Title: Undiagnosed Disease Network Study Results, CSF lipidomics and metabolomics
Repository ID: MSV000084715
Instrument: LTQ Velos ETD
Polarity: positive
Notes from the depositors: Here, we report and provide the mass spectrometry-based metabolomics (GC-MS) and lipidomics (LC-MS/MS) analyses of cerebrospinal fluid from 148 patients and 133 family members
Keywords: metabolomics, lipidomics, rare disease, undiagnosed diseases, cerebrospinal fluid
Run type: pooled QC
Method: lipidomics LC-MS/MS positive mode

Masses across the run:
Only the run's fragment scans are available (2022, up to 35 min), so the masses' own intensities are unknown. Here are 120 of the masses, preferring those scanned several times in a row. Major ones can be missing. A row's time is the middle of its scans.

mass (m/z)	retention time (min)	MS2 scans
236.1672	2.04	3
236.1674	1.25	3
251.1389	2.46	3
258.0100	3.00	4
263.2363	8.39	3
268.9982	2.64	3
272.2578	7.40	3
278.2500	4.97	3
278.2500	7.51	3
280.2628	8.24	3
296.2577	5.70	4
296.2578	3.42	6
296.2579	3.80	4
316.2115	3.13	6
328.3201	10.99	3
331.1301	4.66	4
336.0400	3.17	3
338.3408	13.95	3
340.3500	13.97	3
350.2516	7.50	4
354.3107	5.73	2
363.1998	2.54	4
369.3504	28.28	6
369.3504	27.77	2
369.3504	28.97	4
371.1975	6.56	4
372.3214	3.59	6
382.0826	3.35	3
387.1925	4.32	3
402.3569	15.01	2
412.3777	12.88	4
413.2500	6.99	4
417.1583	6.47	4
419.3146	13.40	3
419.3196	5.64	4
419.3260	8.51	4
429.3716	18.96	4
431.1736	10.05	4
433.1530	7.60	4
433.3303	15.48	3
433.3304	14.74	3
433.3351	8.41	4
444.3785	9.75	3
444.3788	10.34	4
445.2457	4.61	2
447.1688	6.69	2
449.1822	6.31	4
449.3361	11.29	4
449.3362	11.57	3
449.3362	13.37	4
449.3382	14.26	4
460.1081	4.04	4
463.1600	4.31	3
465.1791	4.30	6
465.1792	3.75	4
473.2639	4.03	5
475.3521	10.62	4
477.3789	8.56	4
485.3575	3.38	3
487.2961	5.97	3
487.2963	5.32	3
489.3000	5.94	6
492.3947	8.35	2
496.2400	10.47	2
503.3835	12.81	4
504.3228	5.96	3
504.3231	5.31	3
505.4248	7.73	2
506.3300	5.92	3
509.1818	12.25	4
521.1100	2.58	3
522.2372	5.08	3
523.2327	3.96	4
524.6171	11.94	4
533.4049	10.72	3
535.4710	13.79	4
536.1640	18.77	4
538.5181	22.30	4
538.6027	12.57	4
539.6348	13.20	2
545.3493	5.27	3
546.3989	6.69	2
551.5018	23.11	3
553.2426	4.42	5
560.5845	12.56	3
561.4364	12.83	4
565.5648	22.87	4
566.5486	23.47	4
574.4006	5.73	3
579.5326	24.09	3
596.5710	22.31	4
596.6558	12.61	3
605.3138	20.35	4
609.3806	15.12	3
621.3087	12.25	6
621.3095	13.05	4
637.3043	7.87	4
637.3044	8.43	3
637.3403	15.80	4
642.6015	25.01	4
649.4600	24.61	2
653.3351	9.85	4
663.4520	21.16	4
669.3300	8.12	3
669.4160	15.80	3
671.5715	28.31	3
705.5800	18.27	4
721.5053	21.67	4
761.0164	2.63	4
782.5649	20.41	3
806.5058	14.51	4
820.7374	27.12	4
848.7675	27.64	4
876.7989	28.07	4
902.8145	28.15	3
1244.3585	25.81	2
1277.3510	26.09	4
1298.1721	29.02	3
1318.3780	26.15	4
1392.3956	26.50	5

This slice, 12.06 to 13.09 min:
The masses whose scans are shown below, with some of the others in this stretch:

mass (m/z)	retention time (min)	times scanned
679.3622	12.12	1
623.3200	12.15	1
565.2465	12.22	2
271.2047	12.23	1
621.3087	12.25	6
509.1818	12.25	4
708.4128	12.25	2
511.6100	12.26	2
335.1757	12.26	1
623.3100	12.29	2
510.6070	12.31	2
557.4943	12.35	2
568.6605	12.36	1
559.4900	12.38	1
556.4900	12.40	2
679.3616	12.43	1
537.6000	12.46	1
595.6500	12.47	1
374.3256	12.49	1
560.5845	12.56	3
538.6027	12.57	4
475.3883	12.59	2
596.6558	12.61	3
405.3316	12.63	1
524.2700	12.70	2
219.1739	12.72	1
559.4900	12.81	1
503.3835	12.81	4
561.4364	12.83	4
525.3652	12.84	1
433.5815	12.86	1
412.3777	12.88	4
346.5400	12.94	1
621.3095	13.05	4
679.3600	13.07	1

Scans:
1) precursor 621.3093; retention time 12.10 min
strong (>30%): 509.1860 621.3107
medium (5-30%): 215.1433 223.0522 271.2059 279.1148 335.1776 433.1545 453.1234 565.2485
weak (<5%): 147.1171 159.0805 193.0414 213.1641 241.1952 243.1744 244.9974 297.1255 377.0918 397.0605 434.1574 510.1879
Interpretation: C33H51O7P2+; most likely C33H50O7P2 as [M+H]+. No structure assigned. Likely class: Benzene and substituted derivatives.
Annotated peaks: 147.1171 = C11H15+; 159.0805 = C11H11O+; 213.1641 = C16H21+; 215.1433 = C15H19O+; 223.0522 = C11H12O3P+; 241.1952 = C18H25+; 243.1744 = C17H23O+; 244.9974 = C5H11O7P2+; 271.2059 = C19H27O+; 279.1148 = C15H20O3P+; 297.1255 = C15H22O4P+; 335.1776 = C19H28O3P+; 377.0918 = C15H23O7P2+; 397.0605 = C17H19O7P2+; 433.1545 = C19H31O7P2+; 453.1234 = C21H27O7P2+; 509.1860 = C25H35O7P2+; 565.2485 = C29H43O7P2+ loss of C4H8; 621.3107 = C33H51O7P2+ precursor

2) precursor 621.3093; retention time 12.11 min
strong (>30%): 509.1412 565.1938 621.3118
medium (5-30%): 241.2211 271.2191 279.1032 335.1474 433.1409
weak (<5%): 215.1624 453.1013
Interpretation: The ion is C33H51O7P2+. A better scan would help confirm this. Much of the strong signal is not assigned to this ion.

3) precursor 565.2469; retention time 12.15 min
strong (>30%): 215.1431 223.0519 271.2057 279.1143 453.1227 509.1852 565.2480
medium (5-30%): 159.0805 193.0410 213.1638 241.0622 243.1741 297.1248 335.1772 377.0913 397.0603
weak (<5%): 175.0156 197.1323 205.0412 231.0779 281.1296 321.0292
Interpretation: Best ion formula, uncertain: C29H43O7P2+.
Annotated peaks: 159.0805 = C11H11O+; 213.1638 = C16H21+; 215.1431 = C15H19O+; 223.0519 = C11H12O3P+; 241.0622 = C11H14O4P+; 243.1741 = C17H23O+; 271.2057 = C19H27O+; 279.1143 = C15H20O3P+; 297.1248 = C15H22O4P+; 335.1772 = C19H28O3P+; 377.0913 = C15H23O7P2+; 397.0603 = C17H19O7P2+; 453.1227 = C21H27O7P2+; 509.1852 = C25H35O7P2+ loss of C4H8; 565.2480 = C29H43O7P2+ precursor

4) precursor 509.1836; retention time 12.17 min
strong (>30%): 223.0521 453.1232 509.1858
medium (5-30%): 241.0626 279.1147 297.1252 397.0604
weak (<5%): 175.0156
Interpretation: Reads as metal adduct ion.

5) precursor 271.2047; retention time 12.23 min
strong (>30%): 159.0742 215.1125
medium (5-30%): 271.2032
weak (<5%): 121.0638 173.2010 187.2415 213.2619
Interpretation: The ion is C19H27O+. A better scan would help confirm this. Much of the strong signal is not assigned to this ion.

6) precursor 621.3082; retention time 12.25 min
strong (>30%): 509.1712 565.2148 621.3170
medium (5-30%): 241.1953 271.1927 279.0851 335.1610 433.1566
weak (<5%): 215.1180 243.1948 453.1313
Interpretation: The ion is C33H51O7P2+. A better scan would help confirm this. Much of the strong signal is not assigned to this ion.

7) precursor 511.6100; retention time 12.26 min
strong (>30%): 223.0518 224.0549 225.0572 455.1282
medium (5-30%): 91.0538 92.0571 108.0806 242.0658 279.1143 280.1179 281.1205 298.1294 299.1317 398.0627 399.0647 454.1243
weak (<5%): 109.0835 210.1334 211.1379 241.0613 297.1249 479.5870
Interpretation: Fragments with one fitting formula: 108.0806 C7H10N+, 91.0538 C7H7+. Often a marker: 91.0538 (benzyl or tropylium); isomers are possible.

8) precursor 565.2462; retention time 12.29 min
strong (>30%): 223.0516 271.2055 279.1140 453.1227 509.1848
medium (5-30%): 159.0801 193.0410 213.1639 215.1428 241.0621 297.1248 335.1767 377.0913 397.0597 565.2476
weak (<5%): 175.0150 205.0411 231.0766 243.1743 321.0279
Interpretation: Best ion formula, uncertain: C29H43O7P2+.
Annotated peaks: 159.0801 = C11H11O+; 213.1639 = C16H21+; 215.1428 = C15H19O+; 223.0516 = C11H12O3P+; 241.0621 = C11H14O4P+; 243.1743 = C17H23O+; 271.2055 = C19H27O+; 279.1140 = C15H20O3P+; 297.1248 = C15H22O4P+; 335.1767 = C19H28O3P+; 377.0913 = C15H23O7P2+; 397.0597 = C17H19O7P2+; 453.1227 = C21H27O7P2+; 509.1848 = C25H35O7P2+ loss of C4H8; 565.2476 = C29H43O7P2+ precursor

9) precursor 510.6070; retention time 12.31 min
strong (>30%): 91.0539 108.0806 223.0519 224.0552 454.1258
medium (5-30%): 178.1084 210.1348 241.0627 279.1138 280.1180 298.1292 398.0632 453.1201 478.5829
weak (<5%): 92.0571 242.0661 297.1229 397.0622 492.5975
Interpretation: Precursor loses CH4O to 478.5829. Fragments with one fitting formula: 108.0806 C7H10N+, 91.0539 C7H7+. Often a marker: 91.0539 (benzyl or tropylium); isomers are possible.

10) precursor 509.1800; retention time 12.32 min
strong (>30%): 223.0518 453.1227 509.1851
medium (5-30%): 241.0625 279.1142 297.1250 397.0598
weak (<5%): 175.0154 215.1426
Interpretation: Reads as metal adduct ion.

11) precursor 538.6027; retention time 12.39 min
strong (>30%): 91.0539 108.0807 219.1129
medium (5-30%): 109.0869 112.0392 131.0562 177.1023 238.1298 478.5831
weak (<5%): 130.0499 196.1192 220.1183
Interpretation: Precursor loses C2H4O2 to 478.5831. Fragments with one fitting formula: 112.0392 C5H6NO2+, 108.0807 C7H10N+, 91.0539 C7H7+. Often a marker: 91.0539 (benzyl or tropylium); isomers are possible.

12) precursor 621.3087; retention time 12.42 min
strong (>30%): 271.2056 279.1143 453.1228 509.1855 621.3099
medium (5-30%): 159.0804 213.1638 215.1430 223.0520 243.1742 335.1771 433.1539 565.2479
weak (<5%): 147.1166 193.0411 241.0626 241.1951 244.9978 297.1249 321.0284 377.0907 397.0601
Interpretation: C33H51O7P2+; most likely C33H50O7P2 as [M+H]+. No structure assigned. Likely class: Benzene and substituted derivatives.
Annotated peaks: 147.1166 = C11H15+; 159.0804 = C11H11O+; 213.1638 = C16H21+; 215.1430 = C15H19O+; 223.0520 = C11H12O3P+; 241.1951 = C18H25+; 243.1742 = C17H23O+; 271.2056 = C19H27O+; 279.1143 = C15H20O3P+; 297.1249 = C15H22O4P+; 335.1771 = C19H28O3P+; 377.0907 = C15H23O7P2+; 397.0601 = C17H19O7P2+; 433.1539 = C19H31O7P2+; 453.1228 = C21H27O7P2+; 509.1855 = C25H35O7P2+; 565.2479 = C29H43O7P2+ loss of C4H8; 621.3099 = C33H51O7P2+ precursor

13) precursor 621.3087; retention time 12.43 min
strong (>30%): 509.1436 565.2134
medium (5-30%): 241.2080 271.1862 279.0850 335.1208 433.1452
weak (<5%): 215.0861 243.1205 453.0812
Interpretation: The ion is C33H51O7P2+. A better scan would help confirm this. Much of the strong signal is not assigned to this ion.

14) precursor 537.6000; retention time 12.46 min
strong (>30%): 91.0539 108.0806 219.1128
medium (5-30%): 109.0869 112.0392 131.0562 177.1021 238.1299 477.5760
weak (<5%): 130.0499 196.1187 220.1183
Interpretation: Fragments with one fitting formula: 112.0392 C5H6NO2+, 108.0806 C7H10N+, 91.0539 C7H7+. Often a marker: 91.0539 (benzyl or tropylium); isomers are possible.

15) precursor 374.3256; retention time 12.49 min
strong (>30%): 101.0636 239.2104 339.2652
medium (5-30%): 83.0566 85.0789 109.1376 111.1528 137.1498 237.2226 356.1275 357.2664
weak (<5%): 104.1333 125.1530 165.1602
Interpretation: Best ion formula, uncertain: C21H44NO4+. A better scan would help confirm this. Much of the strong signal is not assigned to this ion.

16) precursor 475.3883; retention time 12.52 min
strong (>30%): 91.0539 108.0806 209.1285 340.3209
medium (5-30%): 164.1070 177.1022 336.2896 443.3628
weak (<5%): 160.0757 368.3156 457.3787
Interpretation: C29H51N2O3+; most likely C29H50N2O3 as [M+H]+. No structure assigned.
Structure candidates for C29H50N2O3 [M+H]+, most likely first: CCCCCCCCCCCCCCCCCC(=O)NC(COC)C(=O)NCc1ccccc1 (in silico), p=21%; other, p=79%
Annotated peaks: 91.0539 = C7H7+; 108.0806 = C7H10N+; 164.1070 = C10H14NO+; 177.1022 = C10H13N2O+; 209.1285 = C11H17N2O2+; 336.2896 = C21H38NO2+; 340.3209 = C21H42NO2+; 368.3156 = C22H42NO3+; 443.3628 = C28H47N2O2+ loss of CH4O

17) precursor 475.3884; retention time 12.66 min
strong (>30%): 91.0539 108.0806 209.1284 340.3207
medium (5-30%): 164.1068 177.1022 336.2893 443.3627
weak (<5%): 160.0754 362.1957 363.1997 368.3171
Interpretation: C29H51N2O3+; most likely C29H50N2O3 as [M+H]+. No structure assigned.
Structure candidates for C29H50N2O3 [M+H]+, most likely first: CCCCCCCCCCCCCCCCCC(=O)NC(COC)C(=O)NCc1ccccc1 (in silico), p=21%; other, p=79%
Annotated peaks: 91.0539 = C7H7+; 108.0806 = C7H10N+; 164.1068 = C10H14NO+; 177.1022 = C10H13N2O+; 209.1284 = C11H17N2O2+; 336.2893 = C21H38NO2+; 340.3207 = C21H42NO2+; 443.3627 = C28H47N2O2+ loss of CH4O

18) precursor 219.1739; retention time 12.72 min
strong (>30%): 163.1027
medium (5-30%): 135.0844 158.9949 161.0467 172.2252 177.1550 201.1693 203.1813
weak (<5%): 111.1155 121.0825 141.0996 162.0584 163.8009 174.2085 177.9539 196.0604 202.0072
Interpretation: Best ion formula, uncertain: C15H23O+. A better scan would help confirm this. Much of the strong signal is not assigned to this ion.

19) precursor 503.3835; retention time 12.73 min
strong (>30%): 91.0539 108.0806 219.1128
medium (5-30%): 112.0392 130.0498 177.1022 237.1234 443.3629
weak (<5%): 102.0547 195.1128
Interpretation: C30H51N2O4+; most likely C30H50N2O4 as [M+H]+. No structure assigned.
Structure candidates for C30H50N2O4 [M+H]+, most likely first: CCCCCCCCCCCCCCCCCC(=O)OCC(NC(C)=O)C(=O)NCc1ccccc1 (in silico), p=17%; other, p=83%
Annotated peaks: 91.0539 = C7H7+; 108.0806 = C7H10N+; 112.0392 = C5H6NO2+; 130.0498 = C5H8NO3+; 177.1022 = C10H13N2O+; 195.1128 = C10H15N2O2+; 219.1128 = C12H15N2O2+; 237.1234 = C12H17N2O3+; 443.3629 = C28H47N2O2+ loss of C2H4O2

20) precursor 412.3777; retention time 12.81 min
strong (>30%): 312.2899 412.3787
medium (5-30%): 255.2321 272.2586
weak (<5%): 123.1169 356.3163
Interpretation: C25H50NO3+; most likely C25H49NO3 as [M+H]+. No structure assigned. Likely class: Fatty Acyls.
Structure candidates for C25H49NO3 [M+H]+, most likely first: CCCCCCCCCCCCCC(=O)OCCN1C(C)(C)CC(O)CC1(C)C (in silico), p=18%; other, p=82%
Annotated peaks: 255.2321 = C16H31O2+; 272.2586 = C16H34NO2+; 312.2899 = C19H38NO2+; 356.3163 = C21H42NO3+ loss of C4H8; 412.3787 = C25H50NO3+ precursor

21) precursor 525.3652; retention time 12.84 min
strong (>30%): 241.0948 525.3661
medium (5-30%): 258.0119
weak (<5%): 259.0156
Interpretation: Comes out with scan 19, and the two masses fit one molecule, C30H50N2O4, as [M+H]+ there and [M+Na]+ here. The ion is then C30H50N2NaO4+.
Annotated peaks: 241.0948 = C12H14N2NaO2+; 525.3661 = C30H50N2NaO4+ precursor

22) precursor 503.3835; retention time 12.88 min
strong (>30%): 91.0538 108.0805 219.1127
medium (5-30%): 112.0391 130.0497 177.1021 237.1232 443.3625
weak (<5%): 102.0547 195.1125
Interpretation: C30H51N2O4+; most likely C30H50N2O4 as [M+H]+. No structure assigned.
Structure candidates for C30H50N2O4 [M+H]+, most likely first: CCCCCCCCCCCCCCCCCC(=O)OCC(NC(C)=O)C(=O)NCc1ccccc1 (in silico), p=17%; other, p=83%
Annotated peaks: 91.0538 = C7H7+; 108.0805 = C7H10N+; 112.0391 = C5H6NO2+; 130.0497 = C5H8NO3+; 177.1021 = C10H13N2O+; 195.1125 = C10H15N2O2+; 219.1127 = C12H15N2O2+; 237.1232 = C12H17N2O3+; 443.3625 = C28H47N2O2+ loss of C2H4O2

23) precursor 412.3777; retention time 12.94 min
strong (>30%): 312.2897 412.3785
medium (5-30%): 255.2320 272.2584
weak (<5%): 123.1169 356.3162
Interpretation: C25H50NO3+; most likely C25H49NO3 as [M+H]+. No structure assigned. Likely class: Fatty Acyls.
Structure candidates for C25H49NO3 [M+H]+, most likely first: CCCCCCCCCCCCCC(=O)OCCN1C(C)(C)CC(O)CC1(C)C (in silico), p=18%; other, p=82%
Annotated peaks: 255.2320 = C16H31O2+; 272.2584 = C16H34NO2+; 312.2897 = C19H38NO2+; 356.3162 = C21H42NO3+ loss of C4H8; 412.3785 = C25H50NO3+ precursor

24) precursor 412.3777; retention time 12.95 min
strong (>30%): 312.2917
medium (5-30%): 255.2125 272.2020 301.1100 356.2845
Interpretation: The ion is C25H50NO3+. A better scan would help confirm this.

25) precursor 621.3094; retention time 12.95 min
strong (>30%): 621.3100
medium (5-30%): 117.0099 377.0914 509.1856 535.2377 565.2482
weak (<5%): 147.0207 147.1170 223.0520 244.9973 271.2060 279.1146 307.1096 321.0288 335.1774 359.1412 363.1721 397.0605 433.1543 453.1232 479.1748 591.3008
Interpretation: C33H51O7P2+; most likely C33H50O7P2 as [M+H]+. No structure assigned. A better scan would help confirm this.
Structure candidates for C33H50O7P2 [M+H]+, most likely first: CC(C)(C)c1ccc(OP2OCC3(CO2)COP(=O)(Oc2ccc(C(C)(C)C)cc2C(C)(C)C)OC3)c(C(C)(C)C)c1, p=29%; CC(C)(C)c1ccc(OP2(=O)OCC3(CO2)COP(=O)(c2ccc(C(C)(C)C)cc2C(C)(C)C)OC3)c(C(C)(C)C)c1 (in silico), p=3%; other, p=68%
Annotated peaks: 147.0207 = C5H8O3P+; 147.1170 = C11H15+; 223.0520 = C11H12O3P+; 244.9973 = C5H11O7P2+; 271.2060 = C19H27O+; 279.1146 = C15H20O3P+; 307.1096 = C16H20O4P+; 321.0288 = C11H15O7P2+; 335.1774 = C19H28O3P+; 359.1412 = C20H24O4P+; 363.1721 = C20H28O4P+; 377.0914 = C15H23O7P2+; 397.0605 = C17H19O7P2+; 433.1543 = C19H31O7P2+; 453.1232 = C21H27O7P2+; 479.1748 = C24H33O6P2+; 509.1856 = C25H35O7P2+; 535.2377 = C28H41O6P2+ loss of C5H10O; 565.2482 = C29H43O7P2+ loss of C4H8; 591.3008 = C32H49O6P2+ loss of CH2O; 621.3100 = C33H51O7P2+ precursor

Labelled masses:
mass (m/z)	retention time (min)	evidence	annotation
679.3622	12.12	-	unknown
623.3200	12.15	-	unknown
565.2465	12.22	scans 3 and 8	tentatively C29H43O7P2+
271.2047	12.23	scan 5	probably C19H27O+ (the spectrum may be mixed)
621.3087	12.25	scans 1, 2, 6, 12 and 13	probably C33H50O7P2 [M+H]+
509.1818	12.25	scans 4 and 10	probably a metal adduct ion
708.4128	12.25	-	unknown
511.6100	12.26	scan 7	unknown
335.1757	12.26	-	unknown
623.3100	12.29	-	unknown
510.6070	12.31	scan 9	unknown
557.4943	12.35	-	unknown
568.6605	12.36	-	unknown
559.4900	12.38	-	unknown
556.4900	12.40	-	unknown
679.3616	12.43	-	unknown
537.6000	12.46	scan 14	unknown
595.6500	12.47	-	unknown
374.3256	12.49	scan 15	tentatively C21H44NO4+ (the spectrum may be mixed)
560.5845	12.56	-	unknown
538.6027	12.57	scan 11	unknown
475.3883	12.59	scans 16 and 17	probably C29H50N2O3 [M+H]+
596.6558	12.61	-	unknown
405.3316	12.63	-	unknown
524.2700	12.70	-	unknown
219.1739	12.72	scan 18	tentatively C15H23O+ (the spectrum may be mixed)
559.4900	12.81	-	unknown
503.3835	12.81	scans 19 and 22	probably C30H50N2O4 [M+H]+
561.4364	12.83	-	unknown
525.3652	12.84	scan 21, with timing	probably [M+Na]+ of the molecule that gives 503.3835 (C30H50N2O4)
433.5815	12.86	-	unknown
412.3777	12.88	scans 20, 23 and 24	probably C25H49NO3 [M+H]+
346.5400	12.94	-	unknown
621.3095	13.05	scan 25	probably C33H50O7P2 [M+H]+
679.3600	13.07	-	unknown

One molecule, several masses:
- At 12.81 min, 2 masses probably come from one molecule, C30H50N2O4: 503.3835 [M+H]+ and 525.3652 [M+Na]+.